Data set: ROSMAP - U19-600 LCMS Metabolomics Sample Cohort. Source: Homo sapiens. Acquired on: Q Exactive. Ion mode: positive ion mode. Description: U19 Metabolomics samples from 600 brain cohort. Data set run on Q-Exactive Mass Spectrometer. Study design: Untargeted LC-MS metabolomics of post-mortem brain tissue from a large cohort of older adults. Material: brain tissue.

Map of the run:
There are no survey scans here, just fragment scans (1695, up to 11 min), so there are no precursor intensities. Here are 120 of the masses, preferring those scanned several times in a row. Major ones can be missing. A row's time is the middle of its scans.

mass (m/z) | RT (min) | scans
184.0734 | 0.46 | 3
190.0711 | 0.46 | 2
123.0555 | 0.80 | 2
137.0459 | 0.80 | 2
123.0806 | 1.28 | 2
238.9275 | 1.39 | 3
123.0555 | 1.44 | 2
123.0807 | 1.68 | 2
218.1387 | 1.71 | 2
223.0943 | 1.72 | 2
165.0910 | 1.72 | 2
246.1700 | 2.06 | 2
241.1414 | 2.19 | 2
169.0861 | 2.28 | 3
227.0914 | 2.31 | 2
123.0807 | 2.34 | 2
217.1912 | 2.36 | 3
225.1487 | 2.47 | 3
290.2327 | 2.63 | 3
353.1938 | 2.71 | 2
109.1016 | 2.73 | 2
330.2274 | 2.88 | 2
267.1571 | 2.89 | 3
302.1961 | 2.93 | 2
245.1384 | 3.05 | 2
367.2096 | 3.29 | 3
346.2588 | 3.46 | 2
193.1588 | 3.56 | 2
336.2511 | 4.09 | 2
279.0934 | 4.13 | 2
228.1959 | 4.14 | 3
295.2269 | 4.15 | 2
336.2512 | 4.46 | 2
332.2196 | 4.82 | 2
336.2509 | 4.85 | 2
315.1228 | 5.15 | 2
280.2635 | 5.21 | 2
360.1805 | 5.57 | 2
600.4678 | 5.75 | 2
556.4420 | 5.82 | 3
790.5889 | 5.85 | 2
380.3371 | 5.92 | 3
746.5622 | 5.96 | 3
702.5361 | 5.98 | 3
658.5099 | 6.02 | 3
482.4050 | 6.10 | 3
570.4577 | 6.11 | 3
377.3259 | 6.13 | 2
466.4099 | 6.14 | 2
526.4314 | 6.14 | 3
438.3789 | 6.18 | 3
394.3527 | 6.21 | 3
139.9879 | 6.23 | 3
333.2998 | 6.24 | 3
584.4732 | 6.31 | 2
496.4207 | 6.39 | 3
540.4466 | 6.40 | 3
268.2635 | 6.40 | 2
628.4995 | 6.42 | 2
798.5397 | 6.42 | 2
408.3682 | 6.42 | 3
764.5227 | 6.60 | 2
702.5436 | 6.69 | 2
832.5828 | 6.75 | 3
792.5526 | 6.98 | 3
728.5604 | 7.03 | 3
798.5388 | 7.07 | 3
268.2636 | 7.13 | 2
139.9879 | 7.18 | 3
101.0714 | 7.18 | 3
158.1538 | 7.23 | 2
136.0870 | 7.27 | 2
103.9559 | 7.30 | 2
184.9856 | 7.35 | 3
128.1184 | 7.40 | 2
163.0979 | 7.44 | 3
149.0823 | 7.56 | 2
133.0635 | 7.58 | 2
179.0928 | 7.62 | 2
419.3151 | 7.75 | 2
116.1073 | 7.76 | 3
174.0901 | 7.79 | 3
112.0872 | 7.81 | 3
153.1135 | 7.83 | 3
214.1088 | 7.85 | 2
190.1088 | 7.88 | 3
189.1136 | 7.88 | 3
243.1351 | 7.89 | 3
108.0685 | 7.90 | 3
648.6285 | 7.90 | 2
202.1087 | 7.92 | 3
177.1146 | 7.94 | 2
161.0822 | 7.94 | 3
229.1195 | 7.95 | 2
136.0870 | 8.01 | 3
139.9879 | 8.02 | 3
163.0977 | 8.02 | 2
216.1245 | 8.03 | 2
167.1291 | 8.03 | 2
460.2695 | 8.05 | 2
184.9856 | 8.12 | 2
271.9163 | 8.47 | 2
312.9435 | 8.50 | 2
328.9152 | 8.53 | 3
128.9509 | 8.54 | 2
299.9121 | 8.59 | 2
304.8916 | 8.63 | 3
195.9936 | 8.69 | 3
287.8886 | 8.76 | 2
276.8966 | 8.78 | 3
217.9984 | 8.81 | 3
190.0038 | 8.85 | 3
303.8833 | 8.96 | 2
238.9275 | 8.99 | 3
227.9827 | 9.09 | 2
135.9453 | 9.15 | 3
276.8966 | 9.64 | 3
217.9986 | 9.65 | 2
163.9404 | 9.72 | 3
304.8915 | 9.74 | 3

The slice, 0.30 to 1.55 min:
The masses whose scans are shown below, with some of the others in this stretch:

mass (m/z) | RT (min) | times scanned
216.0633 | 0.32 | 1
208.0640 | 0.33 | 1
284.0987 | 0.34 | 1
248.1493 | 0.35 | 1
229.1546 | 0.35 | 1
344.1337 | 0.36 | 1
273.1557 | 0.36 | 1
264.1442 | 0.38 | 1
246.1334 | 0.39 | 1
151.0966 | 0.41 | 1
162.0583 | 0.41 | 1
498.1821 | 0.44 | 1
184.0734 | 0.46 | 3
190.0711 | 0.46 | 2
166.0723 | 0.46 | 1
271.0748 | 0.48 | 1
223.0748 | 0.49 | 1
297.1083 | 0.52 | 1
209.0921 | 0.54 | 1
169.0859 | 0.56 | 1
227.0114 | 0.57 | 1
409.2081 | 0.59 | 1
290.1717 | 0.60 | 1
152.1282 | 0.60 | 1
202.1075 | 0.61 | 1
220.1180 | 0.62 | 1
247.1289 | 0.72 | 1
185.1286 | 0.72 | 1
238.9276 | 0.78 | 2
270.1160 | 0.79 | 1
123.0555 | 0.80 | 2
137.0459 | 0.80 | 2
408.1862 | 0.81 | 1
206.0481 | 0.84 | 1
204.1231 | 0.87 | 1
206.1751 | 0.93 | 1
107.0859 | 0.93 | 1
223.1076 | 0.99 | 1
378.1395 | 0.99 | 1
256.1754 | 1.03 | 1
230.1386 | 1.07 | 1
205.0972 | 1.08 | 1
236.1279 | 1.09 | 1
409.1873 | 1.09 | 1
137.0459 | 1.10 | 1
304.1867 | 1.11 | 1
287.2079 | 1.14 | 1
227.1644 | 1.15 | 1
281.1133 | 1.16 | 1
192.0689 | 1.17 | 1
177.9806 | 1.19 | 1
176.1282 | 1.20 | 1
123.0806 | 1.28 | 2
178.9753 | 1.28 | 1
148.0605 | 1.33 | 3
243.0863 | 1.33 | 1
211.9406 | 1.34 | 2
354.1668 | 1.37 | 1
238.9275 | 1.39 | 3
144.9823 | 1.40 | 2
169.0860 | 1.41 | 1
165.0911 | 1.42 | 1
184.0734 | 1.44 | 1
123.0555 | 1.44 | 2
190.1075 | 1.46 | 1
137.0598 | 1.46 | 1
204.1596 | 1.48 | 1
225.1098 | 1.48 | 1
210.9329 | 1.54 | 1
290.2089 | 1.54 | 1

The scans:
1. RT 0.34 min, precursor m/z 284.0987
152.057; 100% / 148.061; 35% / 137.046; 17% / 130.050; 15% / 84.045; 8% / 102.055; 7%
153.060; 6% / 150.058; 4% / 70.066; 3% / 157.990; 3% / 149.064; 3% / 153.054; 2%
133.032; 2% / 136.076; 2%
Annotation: [M+H]+ of C10H13N5O5; best candidate, uncertain: Guanosine, Nc1nc2c(ncn2C2OC(CO)C(O)C2O)c(=O)[nH]1. Estimated probability 0.69.
Structure candidates for C10H13N5O5 [M+H]+, most likely first:
69% Guanosine, Nc1nc2c(ncn2C2OC(CO)C(O)C2O)c(=O)[nH]1
31% not listed
Annotated peaks:
84.045: C4H6NO+
102.055: C4H8NO2+
130.050: C5H8NO3+
137.046: C5H5N4O+
148.061: C5H10NO4+
152.057: C5H6N5O+

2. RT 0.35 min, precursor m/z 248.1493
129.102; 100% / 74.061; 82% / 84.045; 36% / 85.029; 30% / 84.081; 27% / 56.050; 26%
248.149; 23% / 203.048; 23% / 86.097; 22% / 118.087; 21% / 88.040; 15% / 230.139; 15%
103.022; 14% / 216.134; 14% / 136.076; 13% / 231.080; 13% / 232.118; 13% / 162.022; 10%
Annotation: Composition C11H22NO5+; not identified further. Estimated probability 1.00. Likely class: Fatty Acyls.
Annotated peaks:
56.050: C3H6N+
74.061: C3H8NO+
84.045: C4H6NO+
84.081: C5H10N+
85.029: C4H5O2+
86.097: C5H12N+
88.040: C3H6NO2+
118.087: C5H12NO2+
136.076: C8H10NO+
230.139: C11H20NO4+
232.118: C10H18NO5+
248.149: precursor

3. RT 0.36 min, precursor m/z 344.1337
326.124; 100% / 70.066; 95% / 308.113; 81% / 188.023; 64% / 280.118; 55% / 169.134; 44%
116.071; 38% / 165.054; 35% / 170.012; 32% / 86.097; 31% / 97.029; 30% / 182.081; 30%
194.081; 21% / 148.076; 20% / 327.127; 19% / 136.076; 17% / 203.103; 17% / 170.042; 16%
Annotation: [M+H]+ of C15H21NO8; probably N-Fructosyl tyrosine, O=C(O)C(Cc1ccc(O)cc1)NCC1(O)OC(CO)C(O)C1O or a near isomer. Estimated probability 0.76. Likely class: Carboxylic acids and derivatives.
Structure candidates for C15H21NO8 [M+H]+, most likely first:
23% N-Fructosyl tyrosine, O=C(O)C(Cc1ccc(O)cc1)NCC1(O)OC(CO)C(O)C1O
8% N-(1-deoxy-fructopyranos-1-yl)-tyrosine betaine, O=C(O)C(Cc1ccc(O)cc1)NCC1(O)OCC(O)C(O)C1O
4% O=C(O)C(Cc1ccc(O)cc1)NCC(=O)C(O)C(O)C(O)CO
3% NC(Cc1ccc(O)cc1)C(=O)OCC1(O)OC(CO)C(O)C1O
62% not listed
Annotated peaks:
70.066: C4H8N+
86.097: C5H12N+
97.029: C5H5O2+
116.071: C5H10NO2+
136.076: C8H10NO+
148.076: C9H10NO+
165.054: C9H9O3+
182.081: C9H12NO3+
194.081: C10H12NO3+
280.118: C14H18NO5+
326.124: C15H20NO7+

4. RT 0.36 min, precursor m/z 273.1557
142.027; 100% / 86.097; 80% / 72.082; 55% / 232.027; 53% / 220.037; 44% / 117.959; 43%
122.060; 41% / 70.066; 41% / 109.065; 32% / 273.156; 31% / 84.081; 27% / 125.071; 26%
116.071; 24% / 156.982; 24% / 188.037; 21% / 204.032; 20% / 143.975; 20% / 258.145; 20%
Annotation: C11H21N4O4+; most likely C11H20N4O4 as [M+H]+. No structure assigned. Estimated probability 0.89. Likely class: Carboxylic acids and derivatives. This scan alone may not settle the call.
Structure candidates for C11H20N4O4 [M+H]+, most likely first:
11% CC(=O)CCC(=O)NC(CCCNC(=N)N)C(=O)O (in silico)
89% not listed
Annotated peaks:
70.066: C4H8N+
72.082: C4H10N+
84.081: C5H10N+
86.097: C5H12N+
109.065: C7H9O+
116.071: C5H10NO2+
122.060: C7H8NO+
125.071: C6H9N2O+
142.027: C6H6O4+•
273.156: precursor

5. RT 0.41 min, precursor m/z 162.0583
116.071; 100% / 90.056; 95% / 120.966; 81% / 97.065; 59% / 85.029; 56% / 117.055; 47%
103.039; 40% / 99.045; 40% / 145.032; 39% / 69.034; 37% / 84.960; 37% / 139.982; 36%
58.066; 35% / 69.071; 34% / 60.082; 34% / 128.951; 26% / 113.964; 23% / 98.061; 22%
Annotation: C6H12NO2S+; most likely C6H11NO2S as [M+H]+. No structure assigned. Estimated probability 0.75.
Annotated peaks:
58.066: C3H8N+
60.082: C3H10N+
69.034: C4H5O+
69.071: C5H9+
85.029: C4H5O2+
90.056: C3H8NO2+
97.065: C6H9O+
98.061: C5H8NO+
99.045: C5H7O2+
116.071: C5H10NO2+
145.032: C6H9O2S+

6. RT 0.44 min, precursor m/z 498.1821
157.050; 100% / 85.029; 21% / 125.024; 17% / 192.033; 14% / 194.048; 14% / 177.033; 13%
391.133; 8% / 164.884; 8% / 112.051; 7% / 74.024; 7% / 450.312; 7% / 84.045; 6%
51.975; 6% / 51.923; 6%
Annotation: C19H32NO14+; most likely C19H28O14 as [M+NH4]+. No structure assigned. This scan alone may not settle the call. Estimated probability 0.93.
Structure candidates for C19H28O14 [M+NH4]+, most likely first:
8% COc1cc(OC2OC(COC3OC(CO)C(O)C(O)C3O)C(O)C(O)C2O)cc(O)c1O (in silico)
3% COc1c(O)cc(OC2OC(COC3OC(CO)C(O)C(O)C3O)C(O)C(O)C2O)cc1O (in silico)
89% not listed
Annotated peaks:
85.029: C4H5O2+
125.024: C6H5O3+
157.050: C7H9O4+

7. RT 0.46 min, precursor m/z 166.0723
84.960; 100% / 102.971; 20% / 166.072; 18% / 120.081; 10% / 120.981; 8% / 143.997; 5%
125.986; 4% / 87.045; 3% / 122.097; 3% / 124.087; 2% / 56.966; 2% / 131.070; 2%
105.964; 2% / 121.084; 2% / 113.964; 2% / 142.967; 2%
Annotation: Best ion formula, uncertain: C6H8N5O+. This spectrum alone may not be enough to confirm it. Some main peaks are unassigned, so the spectrum may be mixed.

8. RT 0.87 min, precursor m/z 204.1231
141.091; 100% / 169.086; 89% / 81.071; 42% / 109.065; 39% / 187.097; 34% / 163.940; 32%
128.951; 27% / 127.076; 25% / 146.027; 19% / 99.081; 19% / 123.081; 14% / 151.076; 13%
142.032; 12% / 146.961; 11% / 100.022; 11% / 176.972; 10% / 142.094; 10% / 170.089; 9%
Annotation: C9H18NO4+; most likely C9H14O4 as [M+NH4]+. No structure assigned. Estimated probability 0.98.
Structure candidates for C9H14O4 [M+NH4]+, most likely first:
40% 1,1-Cyclopentanediacetic acid, O=C(O)CC1(CC(=O)O)CCCC1
4% 3-(2,2-dimethyl-5-oxooxolan-3-yl)propanoic acid, CC1(C)OC(=O)CC1CCC(=O)O
56% not listed
Annotated peaks:
81.071: C6H9+
99.081: C6H11O+
109.065: C7H9O+
123.081: C8H11O+
127.076: C7H11O2+
141.091: C8H13O2+
151.076: C9H11O2+
169.086: C9H13O3+
187.097: C9H15O4+

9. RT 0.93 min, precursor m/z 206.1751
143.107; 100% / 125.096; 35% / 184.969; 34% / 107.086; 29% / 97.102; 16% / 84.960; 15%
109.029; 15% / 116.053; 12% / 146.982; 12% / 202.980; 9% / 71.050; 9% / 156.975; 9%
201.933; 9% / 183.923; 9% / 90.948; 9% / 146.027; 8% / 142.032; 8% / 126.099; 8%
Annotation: C10H24NO3+; most likely C10H20O3 as [M+NH4]+. No structure assigned. Estimated probability 0.95.
Annotated peaks:
71.050: C4H7O+
97.102: C7H13+
107.086: C8H11+
125.096: C8H13O+
143.107: C8H15O2+

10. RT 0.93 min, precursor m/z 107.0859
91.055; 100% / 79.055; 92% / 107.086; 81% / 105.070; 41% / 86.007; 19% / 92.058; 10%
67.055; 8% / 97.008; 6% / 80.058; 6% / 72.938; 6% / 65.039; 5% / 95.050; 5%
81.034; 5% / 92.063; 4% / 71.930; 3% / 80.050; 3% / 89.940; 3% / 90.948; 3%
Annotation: Composition C8H11+; not identified further. Estimated probability 1.00.
Structure candidates for C8H12O [M+H-H2O]+, most likely first:
7% 2,5-dimethylcyclohexa-2,4-dien-1-ol, CC1=CC=C(C)C(O)C1
6% 1,5-dimethylcyclohexa-2,4-dien-1-ol, CC1=CC=CC(C)(O)C1
5% 1,4-dimethylcyclohexa-2,4-dien-1-ol, CC1=CCC(C)(O)C=C1
82% not listed
Annotated peaks:
65.039: C5H5+
67.055: C5H7+
79.055: C6H7+
91.055: C7H7+
107.086: precursor

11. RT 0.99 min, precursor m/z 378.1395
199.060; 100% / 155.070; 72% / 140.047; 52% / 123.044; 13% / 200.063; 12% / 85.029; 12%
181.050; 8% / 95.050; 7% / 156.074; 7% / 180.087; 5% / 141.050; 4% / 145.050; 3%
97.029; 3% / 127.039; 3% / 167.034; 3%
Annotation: [M+NH4]+ of C15H20O10: Glucosyringic acid, COc1cc(C(=O)O)cc(OC)c1OC1OC(CO)C(O)C(O)C1O, or an isomer much like it. Estimated probability 0.94. Likely class: Tannins.
Structure candidates for C15H20O10 [M+NH4]+, most likely first:
40% Glucosyringic acid, COc1cc(C(=O)O)cc(OC)c1OC1OC(CO)C(O)C(O)C1O
12% Benzoic acid + 1O, 2MeO, O-Hex, COc1cc(C(=O)OC2OC(CO)C(O)C(O)C2O)cc(OC)c1O
48% not listed
Annotated peaks:
85.029: C4H5O2+
95.050: C6H7O+
123.044: C7H7O2+
140.047: C7H8O3+•
155.070: C8H11O3+
180.087: C6H14NO5+
181.050: C9H9O4+
199.060: C9H11O5+

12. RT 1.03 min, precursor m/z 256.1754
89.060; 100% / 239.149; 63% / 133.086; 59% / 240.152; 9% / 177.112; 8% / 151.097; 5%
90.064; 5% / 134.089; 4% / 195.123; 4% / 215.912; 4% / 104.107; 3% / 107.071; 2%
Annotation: [M+NH4]+ of C10H22O6: pentaethylene glycol, OCCOCCOCCOCCOCCO. Estimated probability 0.91. Likely class: Organooxygen compounds.
Structure candidates for C10H22O6 [M+NH4]+, most likely first:
91% pentaethylene glycol, OCCOCCOCCOCCOCCO
9% not listed
Annotated peaks:
89.060: C4H9O2+
133.086: C6H13O3+
151.097: C6H15O4+
177.112: C8H17O4+
195.123: C8H19O5+
239.149: C10H23O6+

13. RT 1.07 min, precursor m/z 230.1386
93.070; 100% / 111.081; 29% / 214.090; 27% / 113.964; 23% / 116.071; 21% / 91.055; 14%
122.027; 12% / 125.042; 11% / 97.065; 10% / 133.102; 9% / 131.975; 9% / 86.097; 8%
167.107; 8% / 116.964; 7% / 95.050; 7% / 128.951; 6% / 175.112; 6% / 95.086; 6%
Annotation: Composition C11H20NO4+; not identified further. Estimated probability 1.00.
Annotated peaks:
91.055: C7H7+
93.070: C7H9+
95.050: C6H7O+
95.086: C7H11+
97.065: C6H9O+
111.081: C7H11O+
133.102: C10H13+
167.107: C10H15O2+

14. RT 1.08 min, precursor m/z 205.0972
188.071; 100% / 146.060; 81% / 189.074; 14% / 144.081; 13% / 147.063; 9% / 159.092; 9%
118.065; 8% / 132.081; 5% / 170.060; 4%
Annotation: Neutral formula C11H12N2O2 ([M+H]+); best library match Tryptophan, SMILES NC(Cc1c[nH]c2ccccc12)C(=O)O. Alternative with the same formula: O=C(O)CNCc1c[nH]c2ccccc12. Compound class: Organoheterocyclic compounds > Indoles and derivatives.
Annotated peaks:
118.065: C8H8N+
132.081: C9H10N+
144.081: C10H10N+
146.060: C9H8NO+
159.092: C10H11N2+
170.060: C11H8NO+
188.071: C11H10NO2+

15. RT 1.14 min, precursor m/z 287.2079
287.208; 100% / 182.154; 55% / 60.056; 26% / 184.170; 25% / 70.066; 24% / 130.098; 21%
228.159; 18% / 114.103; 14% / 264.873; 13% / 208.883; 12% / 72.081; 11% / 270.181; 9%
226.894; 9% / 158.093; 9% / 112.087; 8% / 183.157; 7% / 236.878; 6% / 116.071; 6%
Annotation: C13H27N4O3+; most likely C13H26N4O3 as [M+H]+. No structure assigned. Estimated probability 0.97. Likely class: Carboxylic acids and derivatives.
Annotated peaks:
70.066: C4H8N+
72.081: C4H10N+
112.087: C5H10N3+
114.103: C5H12N3+
116.071: C5H10NO2+
130.098: C5H12N3O+
158.093: C6H12N3O2+
182.154: C11H20NO+
184.170: C11H22NO+
228.159: C12H22NO3+
270.181: C13H24N3O3+
287.208: precursor

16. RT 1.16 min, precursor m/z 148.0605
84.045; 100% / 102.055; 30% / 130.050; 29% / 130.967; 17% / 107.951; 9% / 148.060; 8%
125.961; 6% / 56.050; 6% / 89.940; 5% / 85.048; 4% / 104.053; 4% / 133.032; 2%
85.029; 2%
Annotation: Putatively glutamic acid (C5H9NO4, [M+H]+): NC(CCC(=O)O)C(=O)O. Belongs to Carboxylic acids and derivatives.
Annotated peaks:
56.050: C3H6N+
84.045: C4H6NO+
85.029: C4H5O2+
102.055: C4H8NO2+
130.050: C5H8NO3+
148.060: precursor

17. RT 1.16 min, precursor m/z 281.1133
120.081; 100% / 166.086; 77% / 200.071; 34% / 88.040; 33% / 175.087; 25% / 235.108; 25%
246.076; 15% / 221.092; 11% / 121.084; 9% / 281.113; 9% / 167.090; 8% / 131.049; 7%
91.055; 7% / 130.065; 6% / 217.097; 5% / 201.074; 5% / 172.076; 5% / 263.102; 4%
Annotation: Level 2: Asp-Phe | C13H16N2O5 | [M+H]+ | NC(CC(=O)O)C(=O)NC(Cc1ccccc1)C(=O)O. Belongs to Organic acids and derivatives / Carboxylic acids and derivatives.
Annotated peaks:
88.040: C3H6NO2+
91.055: C7H7+ benzyl/tropylium
120.081: C8H10N+ phenylalanine immonium
130.065: C9H8N+
131.049: C9H7O+
166.086: C9H12NO2+
172.076: C11H10NO+
175.087: C10H11N2O+
200.071: C12H10NO2+
217.097: C12H13N2O2+
221.092: C11H13N2O3+
235.108: C12H15N2O3+
246.076: C13H12NO4+
281.113: precursor

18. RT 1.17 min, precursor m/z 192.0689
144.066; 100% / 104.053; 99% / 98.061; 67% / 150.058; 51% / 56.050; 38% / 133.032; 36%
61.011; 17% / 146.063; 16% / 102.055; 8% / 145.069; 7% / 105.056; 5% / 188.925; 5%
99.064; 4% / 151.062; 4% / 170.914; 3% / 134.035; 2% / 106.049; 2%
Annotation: N-acetyl-dl-methionine, C7H13NO3S, [M+H]+, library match (level 2). SMILES N(C(C)=O)C(CCSC)C(=O)O Alternative with the same formula: CCCC(=O)NC(CS)C(=O)O. Class: Carboxylic acids and derivatives.
Annotated peaks:
56.050: C3H6N+
61.011: C2H5S+
98.061: C5H8NO+
102.055: C4H8NO2+
104.053: C4H10NS+
133.032: C5H9O2S+
144.066: C6H10NO3+
146.063: C6H12NOS+
150.058: C5H12NO2S+

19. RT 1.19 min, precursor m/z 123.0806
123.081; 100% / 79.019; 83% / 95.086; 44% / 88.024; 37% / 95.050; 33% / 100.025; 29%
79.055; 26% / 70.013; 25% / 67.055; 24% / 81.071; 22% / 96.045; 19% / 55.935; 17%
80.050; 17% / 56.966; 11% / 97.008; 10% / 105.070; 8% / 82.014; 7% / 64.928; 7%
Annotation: C8H11O+; most likely C8H10O as [M+H]+. No structure assigned. Estimated probability 0.94.
Annotated peaks:
67.055: C5H7+
79.019: C5H3O+
79.055: C6H7+
81.071: C6H9+
95.050: C6H7O+
95.086: C7H11+
105.070: C8H9+
123.081: precursor

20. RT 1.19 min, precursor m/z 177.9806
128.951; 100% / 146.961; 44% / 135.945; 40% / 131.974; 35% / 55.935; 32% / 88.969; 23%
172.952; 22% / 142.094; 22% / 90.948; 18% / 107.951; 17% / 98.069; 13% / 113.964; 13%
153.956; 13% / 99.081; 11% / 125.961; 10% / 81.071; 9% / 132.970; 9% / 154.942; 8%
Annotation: Reads as inorganic or metal-containing ion. Estimated probability 0.80.

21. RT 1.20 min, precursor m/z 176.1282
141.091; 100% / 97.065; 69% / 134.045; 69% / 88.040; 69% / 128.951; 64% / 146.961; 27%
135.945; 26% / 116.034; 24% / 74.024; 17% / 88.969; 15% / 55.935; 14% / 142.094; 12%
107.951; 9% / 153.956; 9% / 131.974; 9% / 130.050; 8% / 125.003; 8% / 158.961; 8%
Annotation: Composition C8H18NO3+; not identified further. Estimated probability 1.00.
Annotated peaks:
97.065: C6H9O+
141.091: C8H13O2+

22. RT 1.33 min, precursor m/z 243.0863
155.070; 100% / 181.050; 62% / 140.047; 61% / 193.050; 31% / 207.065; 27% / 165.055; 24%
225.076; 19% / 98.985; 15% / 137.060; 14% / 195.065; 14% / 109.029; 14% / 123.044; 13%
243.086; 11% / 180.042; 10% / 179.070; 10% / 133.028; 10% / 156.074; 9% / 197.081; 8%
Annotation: C11H15O6+; most likely C11H14O6 as [M+H]+. No structure assigned. Estimated probability 0.97. Likely class: Organooxygen compounds.
Structure candidates for C11H14O6 [M+H]+, most likely first:
48% 2,3-dihydroxy-1-(4-hydroxy-3,5-dimethoxyphenyl)propan-1-one, COc1cc(C(=O)C(O)CO)cc(OC)c1O
4% methyl 2-hydroxy-2-(4-hydroxy-3,5-dimethoxyphenyl)acetate, COC(=O)C(O)c1cc(OC)c(O)c(OC)c1
48% not listed
Annotated peaks:
109.029: C6H5O2+
123.044: C7H7O2+
133.028: C8H5O2+
137.060: C8H9O2+
140.047: C7H8O3+•
155.070: C8H11O3+
165.055: C9H9O3+
179.070: C10H11O3+
181.050: C9H9O4+
193.050: C10H9O4+
195.065: C10H11O4+
197.081: C10H13O4+
207.065: C11H11O4+
225.076: C11H13O5+
243.086: precursor

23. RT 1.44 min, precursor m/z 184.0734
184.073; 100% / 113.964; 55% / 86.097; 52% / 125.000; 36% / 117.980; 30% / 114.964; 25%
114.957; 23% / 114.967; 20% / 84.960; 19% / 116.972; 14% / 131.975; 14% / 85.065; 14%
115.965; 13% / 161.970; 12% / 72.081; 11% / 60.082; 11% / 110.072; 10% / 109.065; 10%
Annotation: Composition C5H15NO4P+; not identified further.

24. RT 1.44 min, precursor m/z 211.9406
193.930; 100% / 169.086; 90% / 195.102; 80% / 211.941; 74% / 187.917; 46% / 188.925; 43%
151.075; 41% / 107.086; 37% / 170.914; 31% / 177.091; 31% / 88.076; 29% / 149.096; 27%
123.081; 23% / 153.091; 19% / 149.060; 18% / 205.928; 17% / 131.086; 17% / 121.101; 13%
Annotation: Reads as inorganic or metal-containing ion. This scan alone may not settle the call. Estimated probability 0.78.

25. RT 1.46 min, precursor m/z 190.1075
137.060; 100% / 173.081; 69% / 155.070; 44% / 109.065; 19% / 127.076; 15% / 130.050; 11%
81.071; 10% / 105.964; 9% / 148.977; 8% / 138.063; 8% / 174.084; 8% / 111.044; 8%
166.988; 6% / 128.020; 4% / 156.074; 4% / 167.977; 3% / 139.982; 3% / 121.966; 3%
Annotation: Composition C8H16NO4+; not identified further. Estimated probability 1.00.
Annotated peaks:
81.071: C6H9+
109.065: C7H9O+
111.044: C6H7O2+
127.076: C7H11O2+
137.060: C8H9O2+
155.070: C8H11O3+
173.081: C8H13O4+

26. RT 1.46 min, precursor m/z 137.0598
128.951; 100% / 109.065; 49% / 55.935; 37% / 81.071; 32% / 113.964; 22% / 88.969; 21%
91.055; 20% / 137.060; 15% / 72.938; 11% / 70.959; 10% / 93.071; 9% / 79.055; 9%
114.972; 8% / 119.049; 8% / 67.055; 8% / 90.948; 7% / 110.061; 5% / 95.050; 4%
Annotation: Composition C8H9O2+; not identified further. Some main peaks are unassigned, so the spectrum may be mixed.

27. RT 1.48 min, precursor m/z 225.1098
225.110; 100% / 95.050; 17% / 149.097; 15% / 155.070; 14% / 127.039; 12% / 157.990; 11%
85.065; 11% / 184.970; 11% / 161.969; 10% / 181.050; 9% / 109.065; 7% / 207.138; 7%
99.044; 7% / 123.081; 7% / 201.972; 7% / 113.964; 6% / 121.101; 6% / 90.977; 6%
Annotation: C10H18NaO4+; most likely C10H18O4 as [M+Na]+. No structure assigned. This scan alone may not settle the call. Estimated probability 0.79.
Annotated peaks:
85.065: C5H9O+
95.050: C6H7O+
99.044: C5H7O2+
109.065: C7H9O+
121.101: C9H13+
123.081: C8H11O+
127.039: C6H7O3+
149.097: C10H13O+
155.070: C8H11O3+
225.110: precursor

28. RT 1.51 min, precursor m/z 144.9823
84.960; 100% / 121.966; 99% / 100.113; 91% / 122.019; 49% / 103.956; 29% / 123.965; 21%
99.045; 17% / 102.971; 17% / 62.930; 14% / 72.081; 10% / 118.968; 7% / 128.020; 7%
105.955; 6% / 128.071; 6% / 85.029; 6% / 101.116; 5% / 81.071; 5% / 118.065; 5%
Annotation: Reads as inorganic or metal-containing ion. Estimated probability 0.80.

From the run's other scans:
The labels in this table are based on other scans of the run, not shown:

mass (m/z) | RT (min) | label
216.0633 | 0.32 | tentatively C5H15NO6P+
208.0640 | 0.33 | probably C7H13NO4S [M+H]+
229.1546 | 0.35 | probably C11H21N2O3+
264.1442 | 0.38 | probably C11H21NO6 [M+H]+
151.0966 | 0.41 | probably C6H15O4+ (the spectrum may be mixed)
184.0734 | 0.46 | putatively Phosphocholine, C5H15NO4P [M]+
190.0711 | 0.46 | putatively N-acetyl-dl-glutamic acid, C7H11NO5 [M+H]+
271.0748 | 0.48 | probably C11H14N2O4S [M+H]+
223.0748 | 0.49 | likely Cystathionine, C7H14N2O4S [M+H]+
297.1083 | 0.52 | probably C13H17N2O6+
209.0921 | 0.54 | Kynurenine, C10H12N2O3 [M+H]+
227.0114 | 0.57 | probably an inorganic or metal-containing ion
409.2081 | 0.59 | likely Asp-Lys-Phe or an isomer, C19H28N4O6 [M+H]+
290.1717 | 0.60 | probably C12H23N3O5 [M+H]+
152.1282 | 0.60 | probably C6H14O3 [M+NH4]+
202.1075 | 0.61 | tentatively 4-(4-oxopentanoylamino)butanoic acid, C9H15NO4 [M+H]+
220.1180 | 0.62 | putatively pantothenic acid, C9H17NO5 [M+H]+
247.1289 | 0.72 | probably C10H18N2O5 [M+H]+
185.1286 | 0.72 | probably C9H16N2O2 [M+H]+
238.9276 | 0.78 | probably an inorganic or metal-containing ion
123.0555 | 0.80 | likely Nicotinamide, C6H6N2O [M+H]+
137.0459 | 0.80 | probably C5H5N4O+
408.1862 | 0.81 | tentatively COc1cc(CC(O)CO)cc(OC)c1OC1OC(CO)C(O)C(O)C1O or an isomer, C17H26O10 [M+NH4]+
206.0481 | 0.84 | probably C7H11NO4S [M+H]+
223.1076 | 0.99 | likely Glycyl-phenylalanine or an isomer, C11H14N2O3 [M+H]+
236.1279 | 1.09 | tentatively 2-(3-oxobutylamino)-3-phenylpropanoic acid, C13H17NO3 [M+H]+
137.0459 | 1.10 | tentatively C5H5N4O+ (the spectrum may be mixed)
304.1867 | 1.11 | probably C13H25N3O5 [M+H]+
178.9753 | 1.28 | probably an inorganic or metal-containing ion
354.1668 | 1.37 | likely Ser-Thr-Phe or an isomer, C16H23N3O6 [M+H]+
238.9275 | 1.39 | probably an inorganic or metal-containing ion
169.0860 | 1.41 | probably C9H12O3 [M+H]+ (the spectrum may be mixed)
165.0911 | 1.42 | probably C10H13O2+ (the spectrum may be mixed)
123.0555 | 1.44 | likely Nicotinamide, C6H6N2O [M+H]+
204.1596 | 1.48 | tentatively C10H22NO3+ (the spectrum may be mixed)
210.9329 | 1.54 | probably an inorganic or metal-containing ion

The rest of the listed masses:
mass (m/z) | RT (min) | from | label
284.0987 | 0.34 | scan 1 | tentatively Guanosine, C10H13N5O5 [M+H]+
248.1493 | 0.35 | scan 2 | C11H22NO5+
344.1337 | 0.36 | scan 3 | likely N-Fructosyl tyrosine or an isomer, C15H21NO8 [M+H]+
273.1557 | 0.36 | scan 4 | probably C11H20N4O4 [M+H]+
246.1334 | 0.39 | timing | probably [M+H-H2O]+ of the molecule that gives 264.1442 (C11H21NO6)
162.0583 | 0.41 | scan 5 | probably C6H11NO2S [M+H]+
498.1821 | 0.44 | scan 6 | probably C19H28O14 [M+NH4]+
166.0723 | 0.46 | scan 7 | tentatively C6H8N5O+ (the spectrum may be mixed)
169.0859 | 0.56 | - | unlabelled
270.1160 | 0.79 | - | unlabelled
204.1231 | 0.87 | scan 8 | probably C9H14O4 [M+NH4]+
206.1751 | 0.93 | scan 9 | probably C10H20O3 [M+NH4]+
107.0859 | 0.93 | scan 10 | C8H11+
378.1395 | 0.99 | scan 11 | Glucosyringic acid or an isomer, C15H20O10 [M+NH4]+
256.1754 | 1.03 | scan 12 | pentaethylene glycol, C10H22O6 [M+NH4]+, usually a lab contaminant
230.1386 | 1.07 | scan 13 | C11H20NO4+
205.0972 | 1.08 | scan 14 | putatively Tryptophan or an isomer, C11H12N2O2 [M+H]+
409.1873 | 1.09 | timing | probably [2M+H]+ of the molecule that gives 205.0972 (putatively Tryptophan or an isomer)
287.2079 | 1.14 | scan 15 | probably C13H26N4O3 [M+H]+
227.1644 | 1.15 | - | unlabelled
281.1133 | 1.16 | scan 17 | putatively Asp-Phe, C13H16N2O5 [M+H]+
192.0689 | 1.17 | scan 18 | putatively N-acetyl-dl-methionine or an isomer, C7H13NO3S [M+H]+
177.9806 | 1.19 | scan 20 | probably an inorganic or metal-containing ion
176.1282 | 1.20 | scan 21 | C8H18NO3+
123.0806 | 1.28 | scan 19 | probably C8H10O [M+H]+
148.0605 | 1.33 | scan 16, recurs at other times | putatively glutamic acid, C5H9NO4 [M+H]+ (perhaps background, or a peak's tail)
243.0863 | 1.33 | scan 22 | probably C11H14O6 [M+H]+
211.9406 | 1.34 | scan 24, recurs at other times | probably an inorganic or metal-containing ion (perhaps background, or a peak's tail)
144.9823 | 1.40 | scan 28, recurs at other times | probably an inorganic or metal-containing ion (perhaps background, or a peak's tail)
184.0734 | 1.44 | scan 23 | probably C5H15NO4P+
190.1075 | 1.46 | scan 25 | C8H16NO4+
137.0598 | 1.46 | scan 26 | probably C8H9O2+ (the spectrum may be mixed)
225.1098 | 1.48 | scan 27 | probably C10H18O4 [M+Na]+
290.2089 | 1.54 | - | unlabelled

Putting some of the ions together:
- At 0.38 min, 2 masses probably come from one molecule, C11H21NO6: 264.1442 [M+H]+ and 246.1334 [M+H-H2O]+.
- At 1.08 min, 2 masses probably come from one molecule, putatively Tryptophan or an isomer (C11H12N2O2): 205.0972 [M+H]+ and 409.1873 [2M+H]+.